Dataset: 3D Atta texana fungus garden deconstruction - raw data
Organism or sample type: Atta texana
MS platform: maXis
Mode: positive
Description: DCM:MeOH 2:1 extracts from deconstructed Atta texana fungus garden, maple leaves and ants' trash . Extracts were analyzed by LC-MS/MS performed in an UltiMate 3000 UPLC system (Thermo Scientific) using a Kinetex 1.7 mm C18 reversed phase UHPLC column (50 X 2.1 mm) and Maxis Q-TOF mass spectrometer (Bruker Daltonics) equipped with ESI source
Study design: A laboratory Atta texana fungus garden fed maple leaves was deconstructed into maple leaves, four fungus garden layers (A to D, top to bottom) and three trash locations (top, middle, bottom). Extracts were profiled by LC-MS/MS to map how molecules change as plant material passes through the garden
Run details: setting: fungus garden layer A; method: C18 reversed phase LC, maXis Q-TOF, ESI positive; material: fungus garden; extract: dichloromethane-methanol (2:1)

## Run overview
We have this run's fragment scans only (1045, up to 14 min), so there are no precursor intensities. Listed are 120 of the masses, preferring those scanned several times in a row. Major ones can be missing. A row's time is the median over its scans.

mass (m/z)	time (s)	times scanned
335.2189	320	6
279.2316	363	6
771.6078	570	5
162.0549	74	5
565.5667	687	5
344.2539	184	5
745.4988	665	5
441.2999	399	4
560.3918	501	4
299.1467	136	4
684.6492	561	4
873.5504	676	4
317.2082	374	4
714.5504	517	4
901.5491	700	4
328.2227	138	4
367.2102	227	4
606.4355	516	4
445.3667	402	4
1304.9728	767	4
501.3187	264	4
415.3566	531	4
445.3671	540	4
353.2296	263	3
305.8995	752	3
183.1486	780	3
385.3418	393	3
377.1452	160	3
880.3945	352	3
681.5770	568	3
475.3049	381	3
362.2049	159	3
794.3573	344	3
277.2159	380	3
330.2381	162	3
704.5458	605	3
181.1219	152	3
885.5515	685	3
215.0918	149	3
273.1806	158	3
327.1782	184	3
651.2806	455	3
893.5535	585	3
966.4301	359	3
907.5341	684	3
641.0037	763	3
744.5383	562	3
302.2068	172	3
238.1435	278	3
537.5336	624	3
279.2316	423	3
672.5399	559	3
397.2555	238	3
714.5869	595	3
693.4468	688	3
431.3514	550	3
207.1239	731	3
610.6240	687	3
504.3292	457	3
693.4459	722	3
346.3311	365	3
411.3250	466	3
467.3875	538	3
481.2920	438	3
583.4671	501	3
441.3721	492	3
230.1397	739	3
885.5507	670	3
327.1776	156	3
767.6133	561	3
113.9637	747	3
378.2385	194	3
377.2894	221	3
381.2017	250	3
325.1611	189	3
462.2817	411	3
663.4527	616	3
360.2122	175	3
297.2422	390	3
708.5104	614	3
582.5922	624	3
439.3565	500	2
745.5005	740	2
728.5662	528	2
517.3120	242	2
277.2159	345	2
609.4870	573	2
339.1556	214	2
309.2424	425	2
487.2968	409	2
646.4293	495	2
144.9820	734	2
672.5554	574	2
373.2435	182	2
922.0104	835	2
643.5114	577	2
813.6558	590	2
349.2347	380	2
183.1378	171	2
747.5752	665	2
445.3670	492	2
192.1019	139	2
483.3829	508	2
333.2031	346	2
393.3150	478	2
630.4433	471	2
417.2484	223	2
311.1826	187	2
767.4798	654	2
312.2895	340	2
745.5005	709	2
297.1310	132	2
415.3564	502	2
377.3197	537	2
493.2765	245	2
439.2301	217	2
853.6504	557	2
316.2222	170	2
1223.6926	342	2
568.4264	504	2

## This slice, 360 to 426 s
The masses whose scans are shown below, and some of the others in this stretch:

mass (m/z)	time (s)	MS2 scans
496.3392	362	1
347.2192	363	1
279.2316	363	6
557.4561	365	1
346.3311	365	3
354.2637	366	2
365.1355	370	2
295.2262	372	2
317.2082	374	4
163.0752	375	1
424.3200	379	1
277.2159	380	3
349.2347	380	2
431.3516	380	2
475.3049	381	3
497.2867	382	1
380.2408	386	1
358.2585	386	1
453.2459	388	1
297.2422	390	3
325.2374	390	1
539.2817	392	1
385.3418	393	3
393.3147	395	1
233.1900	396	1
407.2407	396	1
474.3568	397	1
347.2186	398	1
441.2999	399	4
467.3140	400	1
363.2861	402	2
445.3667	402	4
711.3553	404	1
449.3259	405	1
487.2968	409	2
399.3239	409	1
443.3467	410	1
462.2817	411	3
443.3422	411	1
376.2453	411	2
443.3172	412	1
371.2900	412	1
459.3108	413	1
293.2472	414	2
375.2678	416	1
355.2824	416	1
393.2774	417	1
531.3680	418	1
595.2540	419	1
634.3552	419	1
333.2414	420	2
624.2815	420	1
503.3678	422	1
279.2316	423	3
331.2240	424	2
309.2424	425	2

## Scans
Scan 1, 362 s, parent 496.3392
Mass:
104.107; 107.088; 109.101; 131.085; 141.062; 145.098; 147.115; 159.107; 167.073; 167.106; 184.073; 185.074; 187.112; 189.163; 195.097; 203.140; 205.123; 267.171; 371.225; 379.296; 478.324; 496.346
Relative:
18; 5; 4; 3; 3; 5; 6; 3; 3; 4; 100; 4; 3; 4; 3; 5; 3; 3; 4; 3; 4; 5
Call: LPC 16:0, C24H50NO7P, [M+H]+; lysophosphatidylcholine by its class-specific fragments. The spectrum gives chain length, not branching or attachment site.
Peak assignments: 184.073: C5H15NO4P+ | 167.106: C10H15O2+ | 104.107: C5H14NO+

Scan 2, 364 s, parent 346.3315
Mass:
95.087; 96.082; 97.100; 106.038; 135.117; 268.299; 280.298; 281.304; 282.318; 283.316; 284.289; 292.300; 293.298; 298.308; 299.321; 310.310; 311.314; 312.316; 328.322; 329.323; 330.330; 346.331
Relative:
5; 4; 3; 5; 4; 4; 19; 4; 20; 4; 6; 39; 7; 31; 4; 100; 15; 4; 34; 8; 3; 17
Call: C20H44NO3+; most likely C20H43NO3 as [M+H]+. No structure assigned.
Peak assignments: 346.331: C20H44NO3+ precursor | 328.322: C20H42NO2+ | 310.310: C20H40NO+ | 292.300: C20H38N+ | 280.298: C19H38N+ | 135.117: C10H15+ | 96.082: C6H10N+

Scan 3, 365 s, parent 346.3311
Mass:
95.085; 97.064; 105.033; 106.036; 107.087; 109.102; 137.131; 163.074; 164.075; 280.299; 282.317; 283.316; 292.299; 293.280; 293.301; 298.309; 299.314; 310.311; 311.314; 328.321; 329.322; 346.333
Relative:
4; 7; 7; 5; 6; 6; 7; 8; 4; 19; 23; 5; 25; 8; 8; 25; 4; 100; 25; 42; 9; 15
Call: C20H44NO3+; most likely C20H43NO3 as [M+H]+. No structure assigned.
Peak assignments: 346.333: C20H44NO3+ precursor | 328.321: C20H42NO2+ | 310.311: C20H40NO+ | 298.309: C19H40NO+ | 292.299: C20H38N+ | 280.299: C19H38N+ | 109.102: C8H13+ | 97.064: C6H9O+ | 95.085: C7H11+

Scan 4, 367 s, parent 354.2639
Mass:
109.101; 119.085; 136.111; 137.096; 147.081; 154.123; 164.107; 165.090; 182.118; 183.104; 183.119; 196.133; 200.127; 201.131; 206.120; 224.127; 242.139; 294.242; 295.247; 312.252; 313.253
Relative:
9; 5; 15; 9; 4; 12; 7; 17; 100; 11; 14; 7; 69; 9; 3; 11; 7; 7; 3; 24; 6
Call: Composition C20H36NO4+; not identified further.
Peak assignments: 312.252: C18H34NO3+ | 294.242: C18H32NO2+ | 242.139: C12H20NO4+ | 224.127: C12H18NO3+ | 200.127: C10H18NO3+ | 196.133: C11H18NO2+ | 183.104: C13H13N+• | 182.118: C10H16NO2+ | 164.107: C10H14NO+ | 154.123: C9H16NO+ | 137.096: C9H13O+ | 136.111: C9H14N+ | 119.085: C9H11+ | 109.101: C8H13+

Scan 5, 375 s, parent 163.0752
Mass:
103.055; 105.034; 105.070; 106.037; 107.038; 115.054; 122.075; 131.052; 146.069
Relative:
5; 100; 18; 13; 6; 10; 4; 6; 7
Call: C10H11O2+; most likely C10H10O2 as [M+H]+. No structure assigned.
Candidates for C10H10O2 [M+H]+, with the chance of each: Benzoylacetone, CC(=O)CC(=O)c1ccccc1 0.44 | 2,5-dimethoxybicyclo[4.2.0]octa-1,3,5,7-tetraene, COc1ccc(OC)c2c1C=C2 0.17 | [6-(2-methoxyethenyl)cyclohexa-2,4-dien-1-ylidene]methanone, COC=CC1C=CC=CC1=C=O 0.09 | Allyl benzoate, C=CCOC(=O)c1ccccc1 0.04 | not listed 0.26
Peak assignments: 115.054: C9H7+ | 105.070: C8H9+ | 105.034: C7H5O+

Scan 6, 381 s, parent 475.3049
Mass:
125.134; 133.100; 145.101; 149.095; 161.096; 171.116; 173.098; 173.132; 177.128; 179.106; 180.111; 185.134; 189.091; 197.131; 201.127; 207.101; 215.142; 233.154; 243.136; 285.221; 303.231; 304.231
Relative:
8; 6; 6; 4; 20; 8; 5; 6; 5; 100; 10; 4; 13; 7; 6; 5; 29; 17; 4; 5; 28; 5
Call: Ion formula probably C28H43O6+.
Peak assignments: 303.231: C20H31O2+ | 285.221: C20H29O+ | 233.154: C15H21O2+ | 215.142: C15H19O+ | 207.101: C12H15O3+ | 201.127: C14H17O+ | 197.131: C15H17+ | 189.091: C12H13O2+ | 179.106: C11H15O2+ | 177.128: C12H17O+ | 173.132: C13H17+ | 171.116: C13H15+ | 161.096: C11H13O+ | 145.101: C11H13+ | 133.100: C10H13+

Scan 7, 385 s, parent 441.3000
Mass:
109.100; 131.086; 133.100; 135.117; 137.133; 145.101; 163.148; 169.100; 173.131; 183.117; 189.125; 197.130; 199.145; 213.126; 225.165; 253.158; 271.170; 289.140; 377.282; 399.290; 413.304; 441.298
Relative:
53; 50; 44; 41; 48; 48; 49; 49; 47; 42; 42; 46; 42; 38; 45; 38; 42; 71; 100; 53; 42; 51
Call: Composition C28H41O4+; not identified further.
Peak assignments: 441.298: C28H41O4+ precursor | 413.304: C27H41O3+ | 399.290: C26H39O3+ | 377.282: C27H37O+ | 271.170: C18H23O2+ | 253.158: C18H21O+ | 213.126: C15H17O+ | 183.117: C14H15+ | 163.148: C12H19+ | 145.101: C11H13+ | 135.117: C10H15+ | 131.086: C10H11+ | 109.100: C8H13+

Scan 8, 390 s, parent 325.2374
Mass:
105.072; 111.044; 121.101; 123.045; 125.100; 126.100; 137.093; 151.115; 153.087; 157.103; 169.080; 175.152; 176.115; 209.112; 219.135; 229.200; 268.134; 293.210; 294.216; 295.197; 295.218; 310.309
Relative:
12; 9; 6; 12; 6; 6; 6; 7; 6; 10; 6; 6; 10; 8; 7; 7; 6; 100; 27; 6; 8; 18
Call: Composition C19H33O4+; not identified further.
Peak assignments: 293.210: C18H29O3+ | 121.101: C9H13+ | 111.044: C6H7O2+

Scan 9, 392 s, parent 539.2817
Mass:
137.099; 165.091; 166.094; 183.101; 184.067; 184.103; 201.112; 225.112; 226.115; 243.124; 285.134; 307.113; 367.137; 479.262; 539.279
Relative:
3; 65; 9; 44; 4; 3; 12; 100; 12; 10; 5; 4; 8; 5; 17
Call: C26H44NaO10+; most likely C26H44O10 as [M+Na]+. No structure assigned.
Peak assignments: 539.279: C26H44NaO10+ precursor | 479.262: C24H40NaO8+ | 367.137: C16H24NaO8+ | 285.134: C14H21O6+ | 225.112: C12H17O4+ | 201.112: C10H17O4+ | 183.101: C10H15O3+ | 165.091: C10H13O2+

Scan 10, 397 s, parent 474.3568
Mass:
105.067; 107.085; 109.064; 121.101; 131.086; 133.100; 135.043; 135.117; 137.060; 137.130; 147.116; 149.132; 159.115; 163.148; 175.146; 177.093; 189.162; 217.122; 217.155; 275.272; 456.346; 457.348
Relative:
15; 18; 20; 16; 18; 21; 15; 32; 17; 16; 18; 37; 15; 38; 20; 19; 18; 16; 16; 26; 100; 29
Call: Composition C29H48NO4+; not identified further.
Peak assignments: 456.346: C29H46NO3+ | 275.272: C20H35+ | 217.122: C14H17O2+ | 163.148: C12H19+ | 149.132: C11H17+ | 137.060: C8H9O2+ | 135.117: C10H15+ | 133.100: C10H13+ | 131.086: C10H11+ | 121.101: C9H13+ | 109.064: C7H9O+ | 107.085: C8H11+

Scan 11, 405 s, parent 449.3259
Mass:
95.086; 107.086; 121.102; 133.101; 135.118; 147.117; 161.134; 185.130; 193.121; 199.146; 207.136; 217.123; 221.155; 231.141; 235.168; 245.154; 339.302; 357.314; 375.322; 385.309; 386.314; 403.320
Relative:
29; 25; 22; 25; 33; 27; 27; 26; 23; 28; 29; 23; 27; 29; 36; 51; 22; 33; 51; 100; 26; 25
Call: Ion formula probably C27H45O5+.
Peak assignments: 403.320: C26H43O3+ | 385.309: C26H41O2+ | 357.314: C25H41O+ | 245.154: C16H21O2+ | 235.168: C15H23O2+ | 217.123: C14H17O2+ | 193.121: C12H17O2+ | 147.117: C11H15+ | 135.118: C10H15+ | 133.101: C10H13+ | 121.102: C9H13+ | 107.086: C8H11+ | 95.086: C7H11+

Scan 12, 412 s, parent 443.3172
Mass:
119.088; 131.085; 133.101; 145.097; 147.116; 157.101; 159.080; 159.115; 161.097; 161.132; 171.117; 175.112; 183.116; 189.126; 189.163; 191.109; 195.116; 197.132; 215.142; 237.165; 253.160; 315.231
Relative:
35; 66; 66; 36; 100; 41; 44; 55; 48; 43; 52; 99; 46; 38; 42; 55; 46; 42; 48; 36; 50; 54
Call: Ion formula probably C28H43O4+. A better scan would help confirm this.
Peak assignments: 315.231: C21H31O2+ | 253.160: C18H21O+ | 215.142: C15H19O+ | 197.132: C15H17+ | 195.116: C15H15+ | 189.163: C14H21+ | 183.116: C14H15+ | 175.112: C12H15O+ | 171.117: C13H15+ | 161.132: C12H17+ | 161.097: C11H13O+ | 159.080: C11H11O+ | 157.101: C12H13+ | 147.116: C11H15+ | 133.101: C10H13+ | 131.085: C10H11+

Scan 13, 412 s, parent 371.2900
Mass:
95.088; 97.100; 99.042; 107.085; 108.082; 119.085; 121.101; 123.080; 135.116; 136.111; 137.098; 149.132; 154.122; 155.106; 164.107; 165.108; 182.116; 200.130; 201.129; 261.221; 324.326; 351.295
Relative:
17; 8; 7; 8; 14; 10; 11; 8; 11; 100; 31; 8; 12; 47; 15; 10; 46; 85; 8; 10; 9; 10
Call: Composition C20H39N2O4+; not identified further.

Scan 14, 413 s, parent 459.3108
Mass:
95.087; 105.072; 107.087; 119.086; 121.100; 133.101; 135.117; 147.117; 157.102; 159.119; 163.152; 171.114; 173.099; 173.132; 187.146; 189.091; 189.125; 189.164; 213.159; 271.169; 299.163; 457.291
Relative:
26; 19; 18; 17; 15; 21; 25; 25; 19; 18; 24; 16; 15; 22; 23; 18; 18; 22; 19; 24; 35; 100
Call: Ion formula probably C28H43O5+.

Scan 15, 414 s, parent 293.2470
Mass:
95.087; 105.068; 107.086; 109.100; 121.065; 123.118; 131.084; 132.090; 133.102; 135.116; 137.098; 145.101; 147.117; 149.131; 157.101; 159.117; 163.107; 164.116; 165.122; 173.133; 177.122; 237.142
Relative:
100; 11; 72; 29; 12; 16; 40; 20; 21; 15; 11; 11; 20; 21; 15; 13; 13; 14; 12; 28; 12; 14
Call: Ion formula probably C19H33O2+. A better scan would help confirm this.

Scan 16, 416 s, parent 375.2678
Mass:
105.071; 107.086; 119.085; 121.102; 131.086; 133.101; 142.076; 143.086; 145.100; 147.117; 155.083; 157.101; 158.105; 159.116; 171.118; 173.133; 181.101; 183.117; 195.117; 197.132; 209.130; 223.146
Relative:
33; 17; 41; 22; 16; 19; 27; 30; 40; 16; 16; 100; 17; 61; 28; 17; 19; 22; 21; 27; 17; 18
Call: Ion formula probably C27H35O+. A better scan would help confirm this.
Candidates, with the chance of each: 3-hydroxy-10'-apo-alpha-carotenal, CC(C=CC=O)=CC=CC=C(C)C=CC=C(C)C=CC1C(C)=CC(O)CC1(C)C as [M+H-H2O]+ 0.08 | CC(C=CC=O)=CC=CC=C(C)C=CC=C(C)C=CC1C(C)=CC=CC1(C)C as [M+H]+ (in silico) 0.05 | not listed 0.87
Peak assignments: 197.132: C15H17+ | 195.117: C15H15+ | 183.117: C14H15+ | 181.101: C14H13+ | 173.133: C13H17+ | 159.116: C12H15+ | 157.101: C12H13+ | 147.117: C11H15+ | 145.100: C11H13+ | 143.086: C11H11+ | 133.101: C10H13+ | 131.086: C10H11+ | 121.102: C9H13+ | 119.085: C9H11+ | 107.086: C8H11+ | 105.071: C8H9+

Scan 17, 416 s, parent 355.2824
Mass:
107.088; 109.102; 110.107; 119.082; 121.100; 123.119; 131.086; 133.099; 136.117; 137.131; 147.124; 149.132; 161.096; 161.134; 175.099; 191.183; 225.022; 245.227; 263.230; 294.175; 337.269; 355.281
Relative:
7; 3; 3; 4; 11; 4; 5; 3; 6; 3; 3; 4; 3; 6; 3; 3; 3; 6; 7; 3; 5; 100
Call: Fragments with one fitting formula: 149.132 C11H17+, 147.124 C5H15N4O+, 131.086 C10H11+, 121.100 C9H13+, 119.082 C4H11N2O2+. Formula: undetermined. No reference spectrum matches.

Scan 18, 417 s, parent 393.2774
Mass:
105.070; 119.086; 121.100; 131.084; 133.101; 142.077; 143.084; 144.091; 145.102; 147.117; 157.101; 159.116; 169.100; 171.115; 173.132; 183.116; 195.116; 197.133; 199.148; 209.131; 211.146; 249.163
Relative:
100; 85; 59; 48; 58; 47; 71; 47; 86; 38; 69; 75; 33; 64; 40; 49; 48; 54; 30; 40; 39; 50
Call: Fragments with one fitting formula: 173.132 C13H17+, 159.116 C12H15+, 157.101 C12H13+, 147.117 C11H15+, 145.102 C11H13+, 133.101 C10H13+, 121.100 C9H13+, 119.086 C9H11+, 105.070 C8H9+. Candidate ion formulas, none certain: C19H41N2O4S+, score 0.09. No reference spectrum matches.

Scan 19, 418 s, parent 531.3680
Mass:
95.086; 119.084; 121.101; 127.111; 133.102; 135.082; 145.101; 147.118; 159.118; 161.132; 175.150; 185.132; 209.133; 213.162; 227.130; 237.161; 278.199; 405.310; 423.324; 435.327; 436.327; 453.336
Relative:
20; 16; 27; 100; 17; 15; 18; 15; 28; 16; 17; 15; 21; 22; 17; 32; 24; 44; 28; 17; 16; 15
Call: Ion formula probably C32H51O6+.
Peak assignments: 453.336: C30H45O3+ | 435.327: C30H43O2+ | 423.324: C29H43O2+ | 213.162: C16H21+ | 209.133: C16H17+ | 185.132: C14H17+ | 161.132: C12H17+ | 145.101: C11H13+ | 127.111: C8H15O+ | 121.101: C9H13+ | 95.086: C7H11+

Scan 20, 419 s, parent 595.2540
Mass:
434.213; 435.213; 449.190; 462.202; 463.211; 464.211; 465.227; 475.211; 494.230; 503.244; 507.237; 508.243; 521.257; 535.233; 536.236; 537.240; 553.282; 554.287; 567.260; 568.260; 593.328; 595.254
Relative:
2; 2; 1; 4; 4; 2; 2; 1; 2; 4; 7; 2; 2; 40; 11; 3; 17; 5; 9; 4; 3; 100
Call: C34H35N4O6+; most likely C34H34N4O6 as [M+H]+. No structure assigned. Likely class: Tetrapyrroles and derivatives.
Peak assignments: 595.254: C34H35N4O6+ precursor | 567.260: C33H35N4O5+ | 535.233: C32H31N4O4+ | 507.237: C31H31N4O3+ | 464.211: C33H26N3+ | 462.202: C26H28N3O5+

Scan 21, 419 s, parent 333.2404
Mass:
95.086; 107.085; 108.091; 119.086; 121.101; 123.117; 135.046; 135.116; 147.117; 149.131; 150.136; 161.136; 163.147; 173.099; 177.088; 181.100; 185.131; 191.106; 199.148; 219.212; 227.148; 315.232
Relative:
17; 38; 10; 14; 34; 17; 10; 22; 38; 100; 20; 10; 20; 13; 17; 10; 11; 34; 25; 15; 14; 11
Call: Ion formula probably C21H33O3+. A better scan would help confirm this.
Candidates for C21H32O3 [M+H]+, with the chance of each: Demethylincisterol A3, CC(C)C(C)C=CC(C)C1CCC2C3=CC(=O)OC3(O)CCC21C 0.15 | Camphosterol A, CC(C=CC(C)C1CCC2C3=CC(=O)OC3CCC21C)C(C)CO 0.03 | not listed 0.82
Peak assignments: 315.232: C21H31O2+ | 199.148: C15H19+ | 191.106: C12H15O2+ | 185.131: C14H17+ | 181.100: C14H13+ | 147.117: C11H15+ | 123.117: C9H15+ | 121.101: C9H13+ | 119.086: C9H11+ | 107.085: C8H11+ | 95.086: C7H11+

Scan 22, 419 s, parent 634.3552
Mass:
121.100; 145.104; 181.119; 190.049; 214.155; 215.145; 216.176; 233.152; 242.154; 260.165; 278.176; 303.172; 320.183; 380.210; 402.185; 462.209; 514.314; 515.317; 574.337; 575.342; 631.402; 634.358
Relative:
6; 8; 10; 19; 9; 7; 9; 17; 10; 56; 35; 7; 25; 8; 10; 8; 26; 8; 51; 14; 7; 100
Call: Ion formula probably C32H53NNaO10+.
Peak assignments: 634.358: C32H53NNaO10+ precursor | 462.209: C22H33NNaO8+ | 320.183: C16H27NNaO4+ | 260.165: C16H22NO2+ | 242.154: C16H20NO+ | 233.152: C15H21O2+ | 190.049: C10H8NO3+ | 181.119: C9H18NaO2+

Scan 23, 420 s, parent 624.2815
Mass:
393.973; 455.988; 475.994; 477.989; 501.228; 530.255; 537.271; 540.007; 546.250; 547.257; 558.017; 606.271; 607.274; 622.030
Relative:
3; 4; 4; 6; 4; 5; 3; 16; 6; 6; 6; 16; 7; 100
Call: Ion formula probably C35H38N5O6+. This ion alone may not settle the call. Much of the strong signal is not assigned to this ion.

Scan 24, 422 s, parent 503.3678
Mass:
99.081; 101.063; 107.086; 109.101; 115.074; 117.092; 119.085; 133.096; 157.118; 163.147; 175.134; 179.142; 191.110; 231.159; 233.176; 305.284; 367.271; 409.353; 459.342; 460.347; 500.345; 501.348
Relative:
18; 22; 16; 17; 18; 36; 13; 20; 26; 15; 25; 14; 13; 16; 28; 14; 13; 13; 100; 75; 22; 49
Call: Fragments with one fitting formula: 133.096 C5H13N2O2+, 119.085 C9H11+, 109.101 C8H13+, 99.081 C6H11O+. Formula: undetermined. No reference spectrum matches.

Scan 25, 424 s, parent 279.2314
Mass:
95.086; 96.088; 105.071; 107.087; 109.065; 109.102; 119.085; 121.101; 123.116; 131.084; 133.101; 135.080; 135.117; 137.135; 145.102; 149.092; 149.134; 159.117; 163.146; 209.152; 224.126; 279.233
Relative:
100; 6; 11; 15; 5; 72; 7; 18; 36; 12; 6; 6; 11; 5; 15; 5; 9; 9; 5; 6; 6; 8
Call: Composition C18H31O2+; not identified further. A better scan would help confirm this.
Peak assignments: 279.233: C18H31O2+ precursor | 145.102: C11H13+ | 135.117: C10H15+ | 135.080: C9H11O+ | 133.101: C10H13+ | 131.084: C10H11+ | 123.116: C9H15+ | 121.101: C9H13+ | 119.085: C9H11+ | 109.102: C8H13+ | 109.065: C7H9O+ | 105.071: C8H9+ | 95.086: C7H11+

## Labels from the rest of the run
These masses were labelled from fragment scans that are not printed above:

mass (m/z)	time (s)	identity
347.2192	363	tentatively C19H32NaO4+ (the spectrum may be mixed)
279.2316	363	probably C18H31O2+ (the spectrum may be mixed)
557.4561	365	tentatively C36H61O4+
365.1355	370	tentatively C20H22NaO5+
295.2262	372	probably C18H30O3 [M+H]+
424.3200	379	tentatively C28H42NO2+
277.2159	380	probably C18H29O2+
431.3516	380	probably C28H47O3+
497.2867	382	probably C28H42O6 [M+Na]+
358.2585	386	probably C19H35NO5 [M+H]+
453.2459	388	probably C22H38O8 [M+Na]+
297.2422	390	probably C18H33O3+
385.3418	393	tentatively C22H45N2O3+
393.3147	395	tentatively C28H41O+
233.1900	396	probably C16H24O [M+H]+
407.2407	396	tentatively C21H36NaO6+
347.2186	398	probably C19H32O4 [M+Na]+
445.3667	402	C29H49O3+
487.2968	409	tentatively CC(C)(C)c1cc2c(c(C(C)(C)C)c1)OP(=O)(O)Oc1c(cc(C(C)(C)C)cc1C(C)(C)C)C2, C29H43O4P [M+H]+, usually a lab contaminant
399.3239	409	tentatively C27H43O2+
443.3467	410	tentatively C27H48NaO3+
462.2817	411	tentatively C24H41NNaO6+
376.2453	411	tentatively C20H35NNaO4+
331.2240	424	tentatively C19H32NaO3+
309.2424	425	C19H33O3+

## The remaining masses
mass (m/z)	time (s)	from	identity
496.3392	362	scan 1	LPC 16:0, C24H50NO7P [M+H]+
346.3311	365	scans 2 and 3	probably C20H43NO3 [M+H]+
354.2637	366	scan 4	C20H36NO4+
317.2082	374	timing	probably [M+Na]+ of the molecule that gives 295.2262 (C18H30O3)
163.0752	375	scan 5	probably C10H10O2 [M+H]+
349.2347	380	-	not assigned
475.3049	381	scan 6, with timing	probably [M+H]+ of the molecule that gives 497.2867 (C28H42O6)
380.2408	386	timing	probably [M+Na]+ of the molecule that gives 358.2585 (C19H35NO5)
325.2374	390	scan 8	C19H33O4+
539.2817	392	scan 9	probably C26H44O10 [M+Na]+
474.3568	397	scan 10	C29H48NO4+
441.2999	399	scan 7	C28H41O4+
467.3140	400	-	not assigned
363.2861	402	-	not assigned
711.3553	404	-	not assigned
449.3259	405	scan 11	tentatively C27H45O5+
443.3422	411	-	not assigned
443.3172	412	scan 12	tentatively C28H43O4+
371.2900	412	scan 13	probably C20H39N2O4+
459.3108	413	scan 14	tentatively C28H43O5+
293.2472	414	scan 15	tentatively C19H33O2+
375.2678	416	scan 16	tentatively C27H35O+
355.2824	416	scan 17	not assigned
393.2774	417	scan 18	not assigned
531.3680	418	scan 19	tentatively C32H51O6+
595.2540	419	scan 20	probably C34H34N4O6 [M+H]+
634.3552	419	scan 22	tentatively C32H53NNaO10+
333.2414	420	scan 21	tentatively C21H33O3+
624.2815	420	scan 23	tentatively C35H38N5O6+ (the spectrum may be mixed)
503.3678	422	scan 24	not assigned
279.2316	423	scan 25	probably C18H31O2+

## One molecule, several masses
- At 372 s, 2 masses probably come from one molecule, C18H30O3: 295.2262 [M+H]+ and 317.2082 [M+Na]+.
- At 382 s, 2 masses probably come from one molecule, C28H42O6: 497.2867 [M+Na]+ and 475.3049 [M+H]+.
- At 386 s, 2 masses probably come from one molecule, C19H35NO5: 358.2585 [M+H]+ and 380.2408 [M+Na]+.